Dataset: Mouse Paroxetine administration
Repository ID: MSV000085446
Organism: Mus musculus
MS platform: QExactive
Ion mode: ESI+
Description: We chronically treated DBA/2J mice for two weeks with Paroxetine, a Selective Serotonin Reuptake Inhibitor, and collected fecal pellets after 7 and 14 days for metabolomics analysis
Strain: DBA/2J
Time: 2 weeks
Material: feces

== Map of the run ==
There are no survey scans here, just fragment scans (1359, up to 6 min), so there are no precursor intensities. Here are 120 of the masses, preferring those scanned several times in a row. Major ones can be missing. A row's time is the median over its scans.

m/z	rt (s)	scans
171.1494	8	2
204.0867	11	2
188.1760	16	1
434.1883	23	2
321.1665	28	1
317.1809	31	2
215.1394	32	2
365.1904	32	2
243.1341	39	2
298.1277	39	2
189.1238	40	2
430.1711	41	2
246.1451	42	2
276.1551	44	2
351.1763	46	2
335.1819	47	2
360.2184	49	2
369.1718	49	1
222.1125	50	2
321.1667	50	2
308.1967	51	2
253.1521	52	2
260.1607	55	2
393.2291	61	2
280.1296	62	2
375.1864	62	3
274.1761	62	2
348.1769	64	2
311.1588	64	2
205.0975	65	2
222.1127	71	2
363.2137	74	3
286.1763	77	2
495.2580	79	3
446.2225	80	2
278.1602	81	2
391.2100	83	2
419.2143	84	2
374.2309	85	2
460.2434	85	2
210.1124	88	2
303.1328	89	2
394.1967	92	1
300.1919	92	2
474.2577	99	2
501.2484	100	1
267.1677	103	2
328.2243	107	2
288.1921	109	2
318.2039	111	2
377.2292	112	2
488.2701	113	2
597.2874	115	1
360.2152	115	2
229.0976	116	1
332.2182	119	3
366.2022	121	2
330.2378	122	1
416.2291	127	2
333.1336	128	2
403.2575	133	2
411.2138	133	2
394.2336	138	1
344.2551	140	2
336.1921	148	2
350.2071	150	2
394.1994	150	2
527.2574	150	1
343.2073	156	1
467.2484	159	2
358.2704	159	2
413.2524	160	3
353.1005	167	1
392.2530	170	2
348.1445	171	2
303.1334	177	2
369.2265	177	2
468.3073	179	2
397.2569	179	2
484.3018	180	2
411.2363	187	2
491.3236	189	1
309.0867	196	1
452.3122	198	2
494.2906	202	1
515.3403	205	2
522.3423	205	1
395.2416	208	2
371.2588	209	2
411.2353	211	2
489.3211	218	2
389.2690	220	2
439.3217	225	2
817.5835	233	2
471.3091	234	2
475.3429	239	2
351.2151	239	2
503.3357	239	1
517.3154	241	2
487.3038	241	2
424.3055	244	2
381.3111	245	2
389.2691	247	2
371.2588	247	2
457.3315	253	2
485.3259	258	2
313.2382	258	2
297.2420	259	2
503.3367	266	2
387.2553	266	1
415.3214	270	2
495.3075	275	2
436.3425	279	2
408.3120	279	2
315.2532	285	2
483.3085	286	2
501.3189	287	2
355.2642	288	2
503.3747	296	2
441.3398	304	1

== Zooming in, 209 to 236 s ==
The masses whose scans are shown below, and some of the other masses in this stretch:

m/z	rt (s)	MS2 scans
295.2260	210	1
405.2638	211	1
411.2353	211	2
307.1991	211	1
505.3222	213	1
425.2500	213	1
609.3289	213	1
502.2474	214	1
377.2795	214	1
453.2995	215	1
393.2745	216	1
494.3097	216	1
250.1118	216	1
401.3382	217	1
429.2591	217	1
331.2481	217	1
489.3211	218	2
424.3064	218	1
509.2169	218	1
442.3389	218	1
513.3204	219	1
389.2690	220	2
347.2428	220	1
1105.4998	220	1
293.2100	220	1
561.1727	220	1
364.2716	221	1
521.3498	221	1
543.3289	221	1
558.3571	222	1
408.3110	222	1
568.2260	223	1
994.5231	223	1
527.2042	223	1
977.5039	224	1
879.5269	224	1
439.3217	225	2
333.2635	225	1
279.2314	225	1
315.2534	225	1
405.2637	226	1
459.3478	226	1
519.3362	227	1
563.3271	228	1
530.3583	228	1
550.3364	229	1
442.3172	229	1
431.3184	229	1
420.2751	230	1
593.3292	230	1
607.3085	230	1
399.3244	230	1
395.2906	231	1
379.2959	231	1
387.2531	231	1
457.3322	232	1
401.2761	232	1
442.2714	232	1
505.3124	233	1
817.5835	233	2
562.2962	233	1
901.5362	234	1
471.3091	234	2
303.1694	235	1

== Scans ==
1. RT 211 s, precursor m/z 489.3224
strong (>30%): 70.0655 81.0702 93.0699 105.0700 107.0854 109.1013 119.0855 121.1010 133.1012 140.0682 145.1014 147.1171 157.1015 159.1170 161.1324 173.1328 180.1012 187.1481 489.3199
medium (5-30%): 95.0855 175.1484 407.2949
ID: Low-mass fragments fit 173.1328 C13H17+, 161.1324 C12H17+, 159.1170 C12H15+, 157.1015 C12H13+, 147.1171 C11H15+, 145.1014 C11H13+, 133.1012 C10H13+, 121.1010 C9H13+, 119.0855 C9H11+, 109.1013 C8H13+, 107.0854 C8H11+, 105.0700 C8H9+, 95.0855 C7H11+, 93.0699 C7H9+, 81.0702 C6H9+, 70.0655 C4H8N+. Possible markers: 70.0655 (proline immonium).

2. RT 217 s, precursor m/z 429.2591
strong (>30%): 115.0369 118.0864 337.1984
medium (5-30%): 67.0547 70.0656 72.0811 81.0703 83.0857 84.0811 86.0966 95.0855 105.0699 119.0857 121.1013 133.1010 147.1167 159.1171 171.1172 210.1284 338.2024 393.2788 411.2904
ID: Low-mass fragments fit 171.1172 C13H15+, 159.1171 C12H15+, 147.1167 C11H15+, 133.1010 C10H13+, 121.1013 C9H13+, 119.0857 C9H11+, 118.0864 C5H12NO2+, 105.0699 C8H9+, 95.0855 C7H11+, 86.0966 C5H12N+, 84.0811 C5H10N+, 83.0857 C6H11+, 81.0703 C6H9+, 72.0811 C4H10N+, 70.0656 C4H8N+, 67.0547 C5H7+. Possible markers: 86.0966 (leucine or isoleucine immonium).

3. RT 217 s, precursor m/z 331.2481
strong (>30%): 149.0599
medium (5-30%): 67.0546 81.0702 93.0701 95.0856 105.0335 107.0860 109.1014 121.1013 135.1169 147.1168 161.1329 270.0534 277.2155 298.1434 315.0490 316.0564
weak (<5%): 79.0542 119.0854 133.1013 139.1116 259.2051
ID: Ion C18H35O5+, likely [M+H]+ of C18H34O5; structure open.
Peaks: 67.0546: C5H7+; 79.0542: C6H7+; 81.0702: C6H9+; 93.0701: C7H9+; 95.0856: C7H11+; 105.0335: C7H5O+; 107.0860: C8H11+; 109.1014: C8H13+; 119.0854: C9H11+; 121.1013: C9H13+; 133.1013: C10H13+; 135.1169: C10H15+; 139.1116: C9H15O+; 147.1168: C11H15+; 149.0599: C9H9O2+; 161.1329: C12H17+; 259.2051: C18H27O+; 277.2155: C18H29O2+ (3 H2O lost)

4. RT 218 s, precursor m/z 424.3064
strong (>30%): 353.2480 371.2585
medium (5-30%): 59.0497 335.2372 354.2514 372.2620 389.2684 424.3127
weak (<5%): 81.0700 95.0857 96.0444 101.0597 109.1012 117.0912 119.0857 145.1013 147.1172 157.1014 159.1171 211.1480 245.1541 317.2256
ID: [M+NH4]+ of C24H38O5; probably 3-alpha-7-beta-12-keto, CC(CCC(=O)O)C1CCC2C3C(O)CC4CC(O)CCC4(C)C3CC(=O)C12C or a near isomer. Likely class: Steroids and steroid derivatives.
Peaks: 59.0497: C3H7O+; 95.0857: C7H11+; 117.0912: C6H13O2+; 145.1013: C11H13+; 159.1171: C12H15+; 211.1480: C16H19+; 335.2372: C24H31O+; 353.2480: C24H33O2+; 371.2585: C24H35O3+ (2 H2O + NH3 lost); 389.2684: C24H37O4+ (H2O + NH3 lost)
Ranked candidates for C24H38O5 [M+NH4]+: 3-alpha-7-beta-12-keto, CC(CCC(=O)O)C1CCC2C3C(O)CC4CC(O)CCC4(C)C3CC(=O)C12C 45%; CC(CCC(=O)O)C1CCC2C3C(=O)C(O)C4CC(O)CCC4(C)C3CCC12C 5%; 3alpha,12beta-Dihydroxy-11-oxo-5beta-cholan-24-oic Acid, CC(CCC(=O)O)C1CCC2C3CCC4CC(O)CCC4(C)C3C(=O)C(O)C12C 4%; CC(CCC(=O)O)C1CCC2C3OC(=O)CC4CC(O)CCC4(C)C3CCC12C 3%; CC(CCC(=O)O)C1CC(=O)C2C3CCC4CC(O)CCC4(C)C3CC(O)C12C 3%; none of these 40%

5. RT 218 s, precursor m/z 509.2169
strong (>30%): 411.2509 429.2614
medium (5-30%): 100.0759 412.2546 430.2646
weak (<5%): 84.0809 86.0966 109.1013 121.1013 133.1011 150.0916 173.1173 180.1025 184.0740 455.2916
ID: Ion C24H38NaO8S+, likely [M+Na]+ of C24H38O8S; structure open. Likely class: Steroids and steroid derivatives.
Peaks: 411.2509: C24H36NaO4+ (H2O4S lost); 429.2614: C24H38NaO5+ (SO3 lost)
Ranked candidates for C24H38O8S [M+Na]+: CC(CCC(=O)O)C1CCC2C3C(O)CC4CC(OS(=O)(=O)O)CCC4(C)C3CC(=O)C12C (in silico) 13%; CC(CCC(=O)O)C1CCC2C3C(OS(=O)(=O)O)CC4CC(=O)CCC4(C)C3CC(O)C12C 13%; CC(CCC(=O)O)C1CCC2C3C(=O)CC4CC(O)CCC4(C)C3CC(OS(=O)(=O)O)C12C (in silico) 3%; none of these 71%

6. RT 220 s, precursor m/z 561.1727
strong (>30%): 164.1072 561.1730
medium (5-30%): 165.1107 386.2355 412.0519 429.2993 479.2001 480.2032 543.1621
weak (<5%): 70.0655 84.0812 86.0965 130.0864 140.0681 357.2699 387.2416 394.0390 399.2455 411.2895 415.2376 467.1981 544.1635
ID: The ion is C27H33N2O7S2+. Likely class: Benzene and substituted derivatives.
Peaks: 164.1072: C10H14NO+; 412.0519: C17H18NO7S2+; 479.2001: C27H31N2O4S+ (H2O3S lost); 543.1621: C27H31N2O6S2+ (H2O lost); 561.1730: precursor
Ranked candidates for C27H33N2O7S2 [M]+: patent blue V, CCN(CC)c1ccc(C(=C2C=CC(=[N+](CC)CC)C=C2)c2cc(O)c(S(=O)(=O)O)cc2S(=O)(=O)O)cc1 23%; none of these 77%

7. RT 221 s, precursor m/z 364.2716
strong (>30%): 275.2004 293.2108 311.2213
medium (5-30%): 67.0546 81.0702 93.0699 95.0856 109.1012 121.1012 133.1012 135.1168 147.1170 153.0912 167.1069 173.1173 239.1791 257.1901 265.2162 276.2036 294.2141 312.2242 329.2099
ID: Ion C18H38NO6+, likely [M+NH4]+ of C18H34O6; structure open.
Peaks: 67.0546: C5H7+; 81.0702: C6H9+; 93.0699: C7H9+; 95.0856: C7H11+; 109.1012: C8H13+; 121.1012: C9H13+; 133.1012: C10H13+; 135.1168: C10H15+; 147.1170: C11H15+; 153.0912: C9H13O2+; 167.1069: C10H15O2+; 173.1173: C9H17O3+; 265.2162: C17H29O2+; 275.2004: C18H27O2+; 293.2108: C18H29O3+; 311.2213: C18H31O4+ (2 H2O + NH3 lost)

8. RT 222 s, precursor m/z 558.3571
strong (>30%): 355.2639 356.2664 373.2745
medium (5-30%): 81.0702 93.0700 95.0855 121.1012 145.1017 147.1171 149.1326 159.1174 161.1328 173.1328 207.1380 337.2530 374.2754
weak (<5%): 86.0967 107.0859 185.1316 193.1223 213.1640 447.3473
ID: Low-mass fragments fit 173.1328 C13H17+, 161.1328 C12H17+, 159.1174 C12H15+, 149.1326 C11H17+, 147.1171 C11H15+, 145.1017 C11H13+, 121.1012 C9H13+, 95.0855 C7H11+, 93.0700 C7H9+, 81.0702 C6H9+.

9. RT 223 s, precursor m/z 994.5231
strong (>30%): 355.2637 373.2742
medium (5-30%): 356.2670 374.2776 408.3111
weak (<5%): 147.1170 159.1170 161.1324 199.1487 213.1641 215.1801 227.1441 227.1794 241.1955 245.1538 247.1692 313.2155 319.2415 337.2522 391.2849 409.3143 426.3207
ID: The ion is C48H84NO16S2+. Another ion of the same compound would help confirm this.
Peaks: 337.2522: C24H33O+; 355.2637: C24H35O2+; 373.2742: C24H37O3+; 408.3111: C24H42NO4+

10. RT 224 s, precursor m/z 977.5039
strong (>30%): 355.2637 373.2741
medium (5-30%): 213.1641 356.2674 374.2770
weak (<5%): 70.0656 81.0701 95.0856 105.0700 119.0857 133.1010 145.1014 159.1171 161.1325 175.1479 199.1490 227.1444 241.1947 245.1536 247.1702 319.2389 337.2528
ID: The ion is C48H81O16S2+. Likely class: Steroids and steroid derivatives.
Peaks: 213.1641: C16H21+; 337.2528: C24H33O+; 355.2637: C24H35O2+; 373.2741: C24H37O3+
Ranked candidates for C24H40O8S [2M+H]+: Cholic acid 3-sulfate, CC(CCC(=O)O)C1CCC2C3C(O)CC4CC(OS(=O)(=O)O)CCC4(C)C3CC(O)C12C 13%; none of these 87%

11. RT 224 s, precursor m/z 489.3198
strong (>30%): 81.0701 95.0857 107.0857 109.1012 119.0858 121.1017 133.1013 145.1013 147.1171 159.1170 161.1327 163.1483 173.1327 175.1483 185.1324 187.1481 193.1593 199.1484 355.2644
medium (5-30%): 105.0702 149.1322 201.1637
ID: Ion C29H45O6+, likely [M+H]+ of C29H44O6; structure open.
Peaks: 81.0701: C6H9+; 95.0857: C7H11+; 105.0702: C8H9+; 107.0857: C8H11+; 109.1012: C8H13+; 119.0858: C9H11+; 121.1017: C9H13+; 133.1013: C10H13+; 145.1013: C11H13+; 147.1171: C11H15+; 149.1322: C11H17+; 159.1170: C12H15+; 161.1327: C12H17+; 163.1483: C12H19+; 173.1327: C13H17+; 175.1483: C13H19+; 185.1324: C14H17+; 187.1481: C14H19+; 193.1593: C13H21O+; 199.1484: C15H19+; 201.1637: C15H21+; 355.2644: C24H35O2+
Ranked candidates for C29H44O6 [M+H]+: CC1(C)CCC2(C(=O)O)CCC3=C(CCC4C3(C)CCC3C4(C)CC(O)C(O)C3(C)C(=O)O)C2C1 28%; none of these 72%

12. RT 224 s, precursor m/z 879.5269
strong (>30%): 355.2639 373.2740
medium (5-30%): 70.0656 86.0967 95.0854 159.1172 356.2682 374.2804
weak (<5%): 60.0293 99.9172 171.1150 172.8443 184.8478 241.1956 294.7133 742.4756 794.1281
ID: Low-mass fragments fit 159.1172 C12H15+, 95.0854 C7H11+, 86.0967 C5H12N+, 70.0656 C4H8N+.

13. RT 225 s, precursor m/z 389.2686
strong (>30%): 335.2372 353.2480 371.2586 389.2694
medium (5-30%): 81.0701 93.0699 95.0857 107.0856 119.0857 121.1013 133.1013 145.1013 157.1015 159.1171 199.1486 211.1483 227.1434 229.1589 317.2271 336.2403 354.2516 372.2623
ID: Appears at about the same time as scan 4, and together they fit one molecule, C24H38O5, as [M+NH4]+ there and [M+H-H2O]+ here. Going by this scan only: 3alpha,6beta,7beta,12alpha-Tetrahydroxy-5beta-cholan-24-oic Acid, C24H40O6, [M+H-2H2O]+, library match (level 2). SMILES CC(CCC(=O)O)C1CCC2C3C(O)C(O)C4CC(O)CCC4(C)C3CC(O)C12C No standard was run, so an isomer is possible.
Peaks: 95.0857: C7H11+; 107.0856: C8H11+; 119.0857: C9H11+; 121.1013: C9H13+; 133.1013: C10H13+; 145.1013: C11H13+; 157.1015: C12H13+; 159.1171: C12H15+; 199.1486: C15H19+; 211.1483: C16H19+; 227.1434: C16H19O+; 229.1589: C16H21O+; 317.2271: C24H29+; 335.2372: C24H31O+ (3 H2O lost); 353.2480: C24H33O2+ (2 H2O lost); 371.2586: C24H35O3+ (H2O lost); 389.2694: precursor

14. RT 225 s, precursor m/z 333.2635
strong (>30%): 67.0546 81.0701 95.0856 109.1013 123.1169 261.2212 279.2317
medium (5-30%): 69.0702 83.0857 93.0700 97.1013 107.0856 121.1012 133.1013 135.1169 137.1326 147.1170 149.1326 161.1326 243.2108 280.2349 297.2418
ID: Ion C18H37O5+, likely [M+H]+ of C18H36O5; structure open. Likely class: Fatty Acyls.
Peaks: 67.0546: C5H7+; 69.0702: C5H9+; 81.0701: C6H9+; 83.0857: C6H11+; 93.0700: C7H9+; 95.0856: C7H11+; 97.1013: C7H13+; 107.0856: C8H11+; 109.1013: C8H13+; 121.1012: C9H13+; 123.1169: C9H15+; 133.1013: C10H13+; 135.1169: C10H15+; 137.1326: C10H17+; 147.1170: C11H15+; 149.1326: C11H17+; 161.1326: C12H17+; 243.2108: C18H27+; 261.2212: C18H29O+; 279.2317: C18H31O2+ (3 H2O lost); 297.2418: C18H33O3+ (2 H2O lost)
Ranked candidates for C18H36O5 [M+H]+: CCCCCC(O)C(O)CC(O)CCCCCCCCC(=O)O (in silico) 5%; 9,10,13-trihydroxystearic acid, CCCCCC(O)CCC(O)C(O)CCCCCCCC(=O)O 4%; 9,12,13-trihydroxyoctadecanoic acid, CCCCCC(O)C(O)CCC(O)CCCCCCCC(=O)O (in silico) 3%; none of these 88%

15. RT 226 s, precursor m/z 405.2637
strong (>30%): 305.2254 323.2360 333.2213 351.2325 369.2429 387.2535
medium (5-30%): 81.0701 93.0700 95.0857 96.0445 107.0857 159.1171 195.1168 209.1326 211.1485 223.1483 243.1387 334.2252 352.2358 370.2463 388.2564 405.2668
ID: Ion C24H37O5+, likely [M+H]+ of C24H36O5; structure open. Likely class: Steroids and steroid derivatives.
Peaks: 81.0701: C6H9+; 93.0700: C7H9+; 95.0857: C7H11+; 107.0857: C8H11+; 159.1171: C12H15+; 195.1168: C15H15+; 209.1326: C16H17+; 211.1485: C16H19+; 243.1387: C16H19O2+; 305.2254: C23H29+; 323.2360: C23H31O+; 333.2213: C24H29O+; 351.2325: C24H31O2+ (3 H2O lost); 369.2429: C24H33O3+ (2 H2O lost); 387.2535: C24H35O4+ (H2O lost); 405.2668: precursor
Ranked candidates for C24H36O5 [M+H]+: 12alpha-hydroxy-3,7-diketocholanic acid, CC(CCC(=O)O)C1CCC2C3C(=O)CC4CC(=O)CCC4(C)C3CC(O)C12C 15%; 3alpha,12alpha-Dihydroxy-6-oxo-5beta-chol-7-en-24-oic Acid, CC(CCC(=O)O)C1CCC2C3=CC(=O)C4CC(O)CCC4(C)C3CC(O)C21C 9%; 6,7-diketolithocholic acid, CC(CCC(=O)O)C1CCC2C3C(=O)C(=O)C4CC(O)CCC4(C)C3CCC12C 4%; 3alpha-Hydroxy-1,7-dioxo-5beta-cholan-24-oic Acid, CC(CCC(=O)O)C1CCC2C3C(=O)CC4CC(O)CC(=O)C4(C)C3CCC12C 4%; 2beta,3beta-Dihydroxy-6-oxo-5alpha-chol-7-en-24-oic acid, CC(CCC(=O)O)C1CCC2C3=CC(=O)C4CC(O)C(O)CC4(C)C3CCC21C 3%; none of these 65%

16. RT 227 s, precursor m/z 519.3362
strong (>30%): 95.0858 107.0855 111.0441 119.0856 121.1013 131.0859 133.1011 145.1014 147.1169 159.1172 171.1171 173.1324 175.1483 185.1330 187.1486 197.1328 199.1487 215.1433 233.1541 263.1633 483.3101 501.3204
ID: Ion formula probably C30H47O7+.
Peaks: 95.0858: C7H11+; 107.0855: C8H11+; 111.0441: C6H7O2+; 119.0856: C9H11+; 121.1013: C9H13+; 131.0859: C10H11+; 133.1011: C10H13+; 145.1014: C11H13+; 147.1169: C11H15+; 159.1172: C12H15+; 171.1171: C13H15+; 173.1324: C13H17+; 175.1483: C13H19+; 185.1330: C14H17+; 187.1486: C14H19+; 197.1328: C15H17+; 199.1487: C15H19+; 215.1433: C15H19O+; 233.1541: C15H21O2+; 263.1633: C16H23O3+; 483.3101: C30H43O5+ (2 H2O lost); 501.3204: C30H45O6+ (H2O lost)

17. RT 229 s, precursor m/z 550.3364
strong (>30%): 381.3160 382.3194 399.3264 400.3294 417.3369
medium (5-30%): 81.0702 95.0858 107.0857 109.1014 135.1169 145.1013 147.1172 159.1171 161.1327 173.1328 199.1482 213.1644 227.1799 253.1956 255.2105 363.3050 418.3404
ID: Ion formula probably C27H52NO8S+.

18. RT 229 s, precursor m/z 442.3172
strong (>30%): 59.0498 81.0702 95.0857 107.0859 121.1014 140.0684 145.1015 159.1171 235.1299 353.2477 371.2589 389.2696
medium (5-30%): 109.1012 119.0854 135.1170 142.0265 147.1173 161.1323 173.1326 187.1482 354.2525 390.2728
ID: The ion is C24H44NO6+. Another ion of the same compound would help confirm this.
Peaks: 59.0498: C3H7O+; 81.0702: C6H9+; 95.0857: C7H11+; 107.0859: C8H11+; 109.1012: C8H13+; 119.0854: C9H11+; 121.1014: C9H13+; 135.1170: C10H15+; 142.0265: C6H6O4+•; 145.1015: C11H13+; 147.1173: C11H15+; 159.1171: C12H15+; 161.1323: C12H17+; 173.1326: C13H17+; 187.1482: C14H19+; 353.2477: C24H33O2+; 371.2589: C24H35O3+; 389.2696: C24H37O4+ (2 H2O + NH3 lost)

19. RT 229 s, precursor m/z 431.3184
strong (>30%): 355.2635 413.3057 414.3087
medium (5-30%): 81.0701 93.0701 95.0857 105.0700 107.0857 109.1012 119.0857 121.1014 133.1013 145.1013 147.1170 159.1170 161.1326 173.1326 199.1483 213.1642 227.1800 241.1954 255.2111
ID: [M+H-2H2O]+ of C27H46O6: CC(CCCC(CO)C(=O)O)C1CCC2C3C(O)CC4CC(O)CCC4(C)C3CC(O)C12C, or an isomer much like it.
Peaks: 81.0701: C6H9+; 93.0701: C7H9+; 95.0857: C7H11+; 105.0700: C8H9+; 107.0857: C8H11+; 109.1012: C8H13+; 119.0857: C9H11+; 121.1014: C9H13+; 133.1013: C10H13+; 145.1013: C11H13+; 147.1170: C11H15+; 159.1170: C12H15+; 161.1326: C12H17+; 173.1326: C13H17+; 199.1483: C15H19+; 213.1642: C16H21+; 227.1800: C17H23+; 241.1954: C18H25+; 255.2111: C19H27+; 355.2635: C24H35O2+ (C3H8O2 lost); 413.3057: C27H41O3+ (H2O lost)
Ranked candidates for C27H46O6 [M+H-2H2O]+: CC(CCCC(CO)C(=O)O)C1CCC2C3C(O)CC4CC(O)CCC4(C)C3CC(O)C12C 32%; CC(CCC(O)C(C)C(=O)O)C1CCC2C3C(O)CC4CC(O)CCC4(C)C3CC(O)C12C 7%; CC(CC(O)CC(C)C1CCC2C3C(O)CC4CC(O)CCC4(C)C3CC(O)C12C)C(=O)O 4%; none of these 57%

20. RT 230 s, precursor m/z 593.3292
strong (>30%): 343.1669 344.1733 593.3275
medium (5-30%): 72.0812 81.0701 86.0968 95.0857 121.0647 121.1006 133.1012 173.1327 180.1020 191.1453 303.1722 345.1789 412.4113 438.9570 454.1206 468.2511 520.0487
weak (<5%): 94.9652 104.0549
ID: Low-mass fragments fit 173.1327 C13H17+, 133.1012 C10H13+, 121.1006 C9H13+, 95.0857 C7H11+, 86.0968 C5H12N+, 81.0701 C6H9+, 72.0812 C4H10N+.

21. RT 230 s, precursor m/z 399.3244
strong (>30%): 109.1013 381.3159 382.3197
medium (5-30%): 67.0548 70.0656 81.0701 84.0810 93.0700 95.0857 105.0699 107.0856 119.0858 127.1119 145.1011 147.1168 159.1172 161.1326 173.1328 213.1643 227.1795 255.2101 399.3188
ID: Mass differences fit H2O to 381.3159. Low-mass fragments fit 173.1328 C13H17+, 161.1326 C12H17+, 159.1172 C12H15+, 147.1168 C11H15+, 145.1011 C11H13+, 119.0858 C9H11+, 109.1013 C8H13+, 107.0856 C8H11+, 105.0699 C8H9+, 95.0857 C7H11+, 93.0700 C7H9+, 84.0810 C5H10N+, 81.0701 C6H9+, 70.0656 C4H8N+, 67.0548 C5H7+.

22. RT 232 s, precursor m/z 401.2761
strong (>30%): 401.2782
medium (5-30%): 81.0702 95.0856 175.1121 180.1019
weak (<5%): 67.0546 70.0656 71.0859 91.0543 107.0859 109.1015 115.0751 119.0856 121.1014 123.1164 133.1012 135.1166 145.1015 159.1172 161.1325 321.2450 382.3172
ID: Ion C22H38N2NaO3+, likely [M+Na]+ of C22H38N2O3; structure open. Another ion of the same compound would help confirm this.
Peaks: 67.0546: C5H7+; 70.0656: C4H8N+; 71.0859: C5H11+; 81.0702: C6H9+; 91.0543: C7H7+; 95.0856: C7H11+; 107.0859: C8H11+; 109.1015: C8H13+; 115.0751: C6H11O2+; 119.0856: C9H11+; 121.1014: C9H13+; 123.1164: C9H15+; 133.1012: C10H13+; 135.1166: C10H15+; 145.1015: C11H13+; 159.1172: C12H15+; 161.1325: C12H17+; 175.1121: C12H15O+; 180.1019: C10H14NO2+; 401.2782: precursor

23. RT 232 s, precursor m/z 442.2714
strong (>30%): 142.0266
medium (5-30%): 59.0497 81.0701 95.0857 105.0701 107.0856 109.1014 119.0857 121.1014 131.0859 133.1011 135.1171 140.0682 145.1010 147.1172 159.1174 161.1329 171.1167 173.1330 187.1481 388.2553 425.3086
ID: Low-mass fragments fit 173.1330 C13H17+, 171.1167 C13H15+, 161.1329 C12H17+, 159.1174 C12H15+, 147.1172 C11H15+, 145.1010 C11H13+, 135.1171 C10H15+, 133.1011 C10H13+, 131.0859 C10H11+, 121.1014 C9H13+, 119.0857 C9H11+, 109.1014 C8H13+, 107.0856 C8H11+, 105.0701 C8H9+, 95.0857 C7H11+, 81.0701 C6H9+, 59.0497 C3H7O+. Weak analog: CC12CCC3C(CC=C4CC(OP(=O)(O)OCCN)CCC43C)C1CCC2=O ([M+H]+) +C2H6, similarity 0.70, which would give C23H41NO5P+.

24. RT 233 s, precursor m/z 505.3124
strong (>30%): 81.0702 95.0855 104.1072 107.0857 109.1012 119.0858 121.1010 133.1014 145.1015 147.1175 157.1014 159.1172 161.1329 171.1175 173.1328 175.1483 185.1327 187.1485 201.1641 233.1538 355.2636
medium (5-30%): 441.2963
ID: Ion C29H45O7+, likely [M+H]+ of C29H44O7; structure open.
Peaks: 81.0702: C6H9+; 95.0855: C7H11+; 107.0857: C8H11+; 109.1012: C8H13+; 119.0858: C9H11+; 121.1010: C9H13+; 133.1014: C10H13+; 145.1015: C11H13+; 147.1175: C11H15+; 157.1014: C12H13+; 159.1172: C12H15+; 161.1329: C12H17+; 171.1175: C13H15+; 173.1328: C13H17+; 175.1483: C13H19+; 185.1327: C14H17+; 187.1485: C14H19+; 201.1641: C15H21+; 233.1538: C15H21O2+; 355.2636: C24H35O2+

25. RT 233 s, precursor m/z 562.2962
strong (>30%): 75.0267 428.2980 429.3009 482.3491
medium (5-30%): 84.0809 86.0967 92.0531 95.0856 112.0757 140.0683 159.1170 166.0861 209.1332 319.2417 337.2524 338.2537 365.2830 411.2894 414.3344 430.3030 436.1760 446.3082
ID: Low-mass fragments fit 159.1170 C12H15+, 95.0856 C7H11+, 86.0967 C5H12N+, 84.0809 C5H10N+.

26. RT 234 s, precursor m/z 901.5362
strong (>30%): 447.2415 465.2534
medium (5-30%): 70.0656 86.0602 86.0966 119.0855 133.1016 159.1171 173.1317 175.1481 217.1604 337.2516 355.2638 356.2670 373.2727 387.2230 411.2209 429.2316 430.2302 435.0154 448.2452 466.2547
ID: Low-mass fragments fit 159.1171 C12H15+, 133.1016 C10H13+, 119.0855 C9H11+, 86.0966 C5H12N+, 86.0602 C4H8NO+, 70.0656 C4H8N+.

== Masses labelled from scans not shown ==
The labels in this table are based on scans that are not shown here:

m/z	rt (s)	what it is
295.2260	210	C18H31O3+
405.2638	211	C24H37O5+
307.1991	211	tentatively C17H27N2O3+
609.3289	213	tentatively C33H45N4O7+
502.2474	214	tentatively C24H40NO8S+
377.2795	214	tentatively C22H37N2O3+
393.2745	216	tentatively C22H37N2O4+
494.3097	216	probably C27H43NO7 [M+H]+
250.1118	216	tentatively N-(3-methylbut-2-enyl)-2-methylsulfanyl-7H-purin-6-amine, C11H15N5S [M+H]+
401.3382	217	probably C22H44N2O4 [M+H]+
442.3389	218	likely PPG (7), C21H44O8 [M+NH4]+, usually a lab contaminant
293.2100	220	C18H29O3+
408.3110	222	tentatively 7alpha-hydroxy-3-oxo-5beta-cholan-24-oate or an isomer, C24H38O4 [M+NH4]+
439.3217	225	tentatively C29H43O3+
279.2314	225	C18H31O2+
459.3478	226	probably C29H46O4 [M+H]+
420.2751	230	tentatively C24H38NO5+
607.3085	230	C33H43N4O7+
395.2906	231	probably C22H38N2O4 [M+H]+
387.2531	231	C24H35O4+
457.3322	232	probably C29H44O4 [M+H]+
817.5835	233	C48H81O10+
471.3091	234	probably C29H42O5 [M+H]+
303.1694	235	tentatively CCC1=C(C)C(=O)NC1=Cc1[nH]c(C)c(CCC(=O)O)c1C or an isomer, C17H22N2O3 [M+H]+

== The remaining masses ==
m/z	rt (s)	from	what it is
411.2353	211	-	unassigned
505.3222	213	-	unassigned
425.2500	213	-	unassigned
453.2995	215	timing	probably [M+H-2H2O]+ of the molecule that gives 489.3211 (C29H44O6)
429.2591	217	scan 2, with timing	probably [M+Na]+ of the molecule that gives 424.3064 (likely 3-alpha-7-beta-12-keto or an isomer)
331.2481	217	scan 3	probably C18H34O5 [M+H]+
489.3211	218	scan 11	probably C29H44O6 [M+H]+
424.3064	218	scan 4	likely 3-alpha-7-beta-12-keto or an isomer, C24H38O5 [M+NH4]+
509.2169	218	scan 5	probably C24H38O8S [M+Na]+
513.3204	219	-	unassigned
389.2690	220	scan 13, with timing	putatively 3alpha,6beta,7beta,12alpha-Tetrahydroxy-5beta-cholan-24-oic Acid, C24H40O6 [M+H-2H2O]+, though it may just be [M+H-H2O]+ of the molecule that gives 424.3064 (likely 3-alpha-7-beta-12-keto or an isomer)
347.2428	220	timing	probably [M+H]+ of the molecule that gives 364.2716 (C18H34O6)
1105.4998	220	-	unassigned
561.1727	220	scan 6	C27H33N2O7S2+
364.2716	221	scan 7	probably C18H34O6 [M+NH4]+
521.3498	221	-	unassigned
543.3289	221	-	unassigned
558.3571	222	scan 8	unassigned
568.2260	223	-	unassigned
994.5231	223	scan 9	probably C48H84NO16S2+
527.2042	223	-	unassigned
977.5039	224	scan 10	C48H81O16S2+
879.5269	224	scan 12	unassigned
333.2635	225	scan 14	probably C18H36O5 [M+H]+
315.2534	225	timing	probably [M+H-H2O]+ of the molecule that gives 333.2635 (C18H36O5)
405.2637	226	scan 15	probably C24H36O5 [M+H]+
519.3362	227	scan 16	tentatively C30H47O7+
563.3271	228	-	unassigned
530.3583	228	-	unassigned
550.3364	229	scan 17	tentatively C27H52NO8S+
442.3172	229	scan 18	probably C24H44NO6+
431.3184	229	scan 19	CC(CCCC(CO)C(=O)O)C1CCC2C3C(O)CC4CC(O)CCC4(C)C3CC(O)C12C or an isomer, C27H46O6 [M+H-2H2O]+
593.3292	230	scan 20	unassigned
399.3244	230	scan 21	unassigned
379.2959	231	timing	probably [M+H]+ of the molecule that gives 401.2761 (C22H38N2O3)
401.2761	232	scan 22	probably C22H38N2O3 [M+Na]+
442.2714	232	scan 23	unassigned
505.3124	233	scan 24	probably C29H44O7 [M+H]+
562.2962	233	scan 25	unassigned
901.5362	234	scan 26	unassigned

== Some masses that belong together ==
- At 218 s, 2 masses probably come from one molecule, C29H44O6: 489.3211 [M+H]+ and 453.2995 [M+H-2H2O]+.
- At 218 s, 2 masses probably come from one molecule, likely 3-alpha-7-beta-12-keto or an isomer (C24H38O5): 424.3064 [M+NH4]+ and 429.2591 [M+Na]+.
- At 221 s, 2 masses probably come from one molecule, C18H34O6: 364.2716 [M+NH4]+ and 347.2428 [M+H]+.
- At 225 s, 2 masses probably come from one molecule, C18H36O5: 333.2635 [M+H]+ and 315.2534 [M+H-H2O]+.
- At 232 s, 2 masses probably come from one molecule, C22H38N2O3: 401.2761 [M+Na]+ and 379.2959 [M+H]+.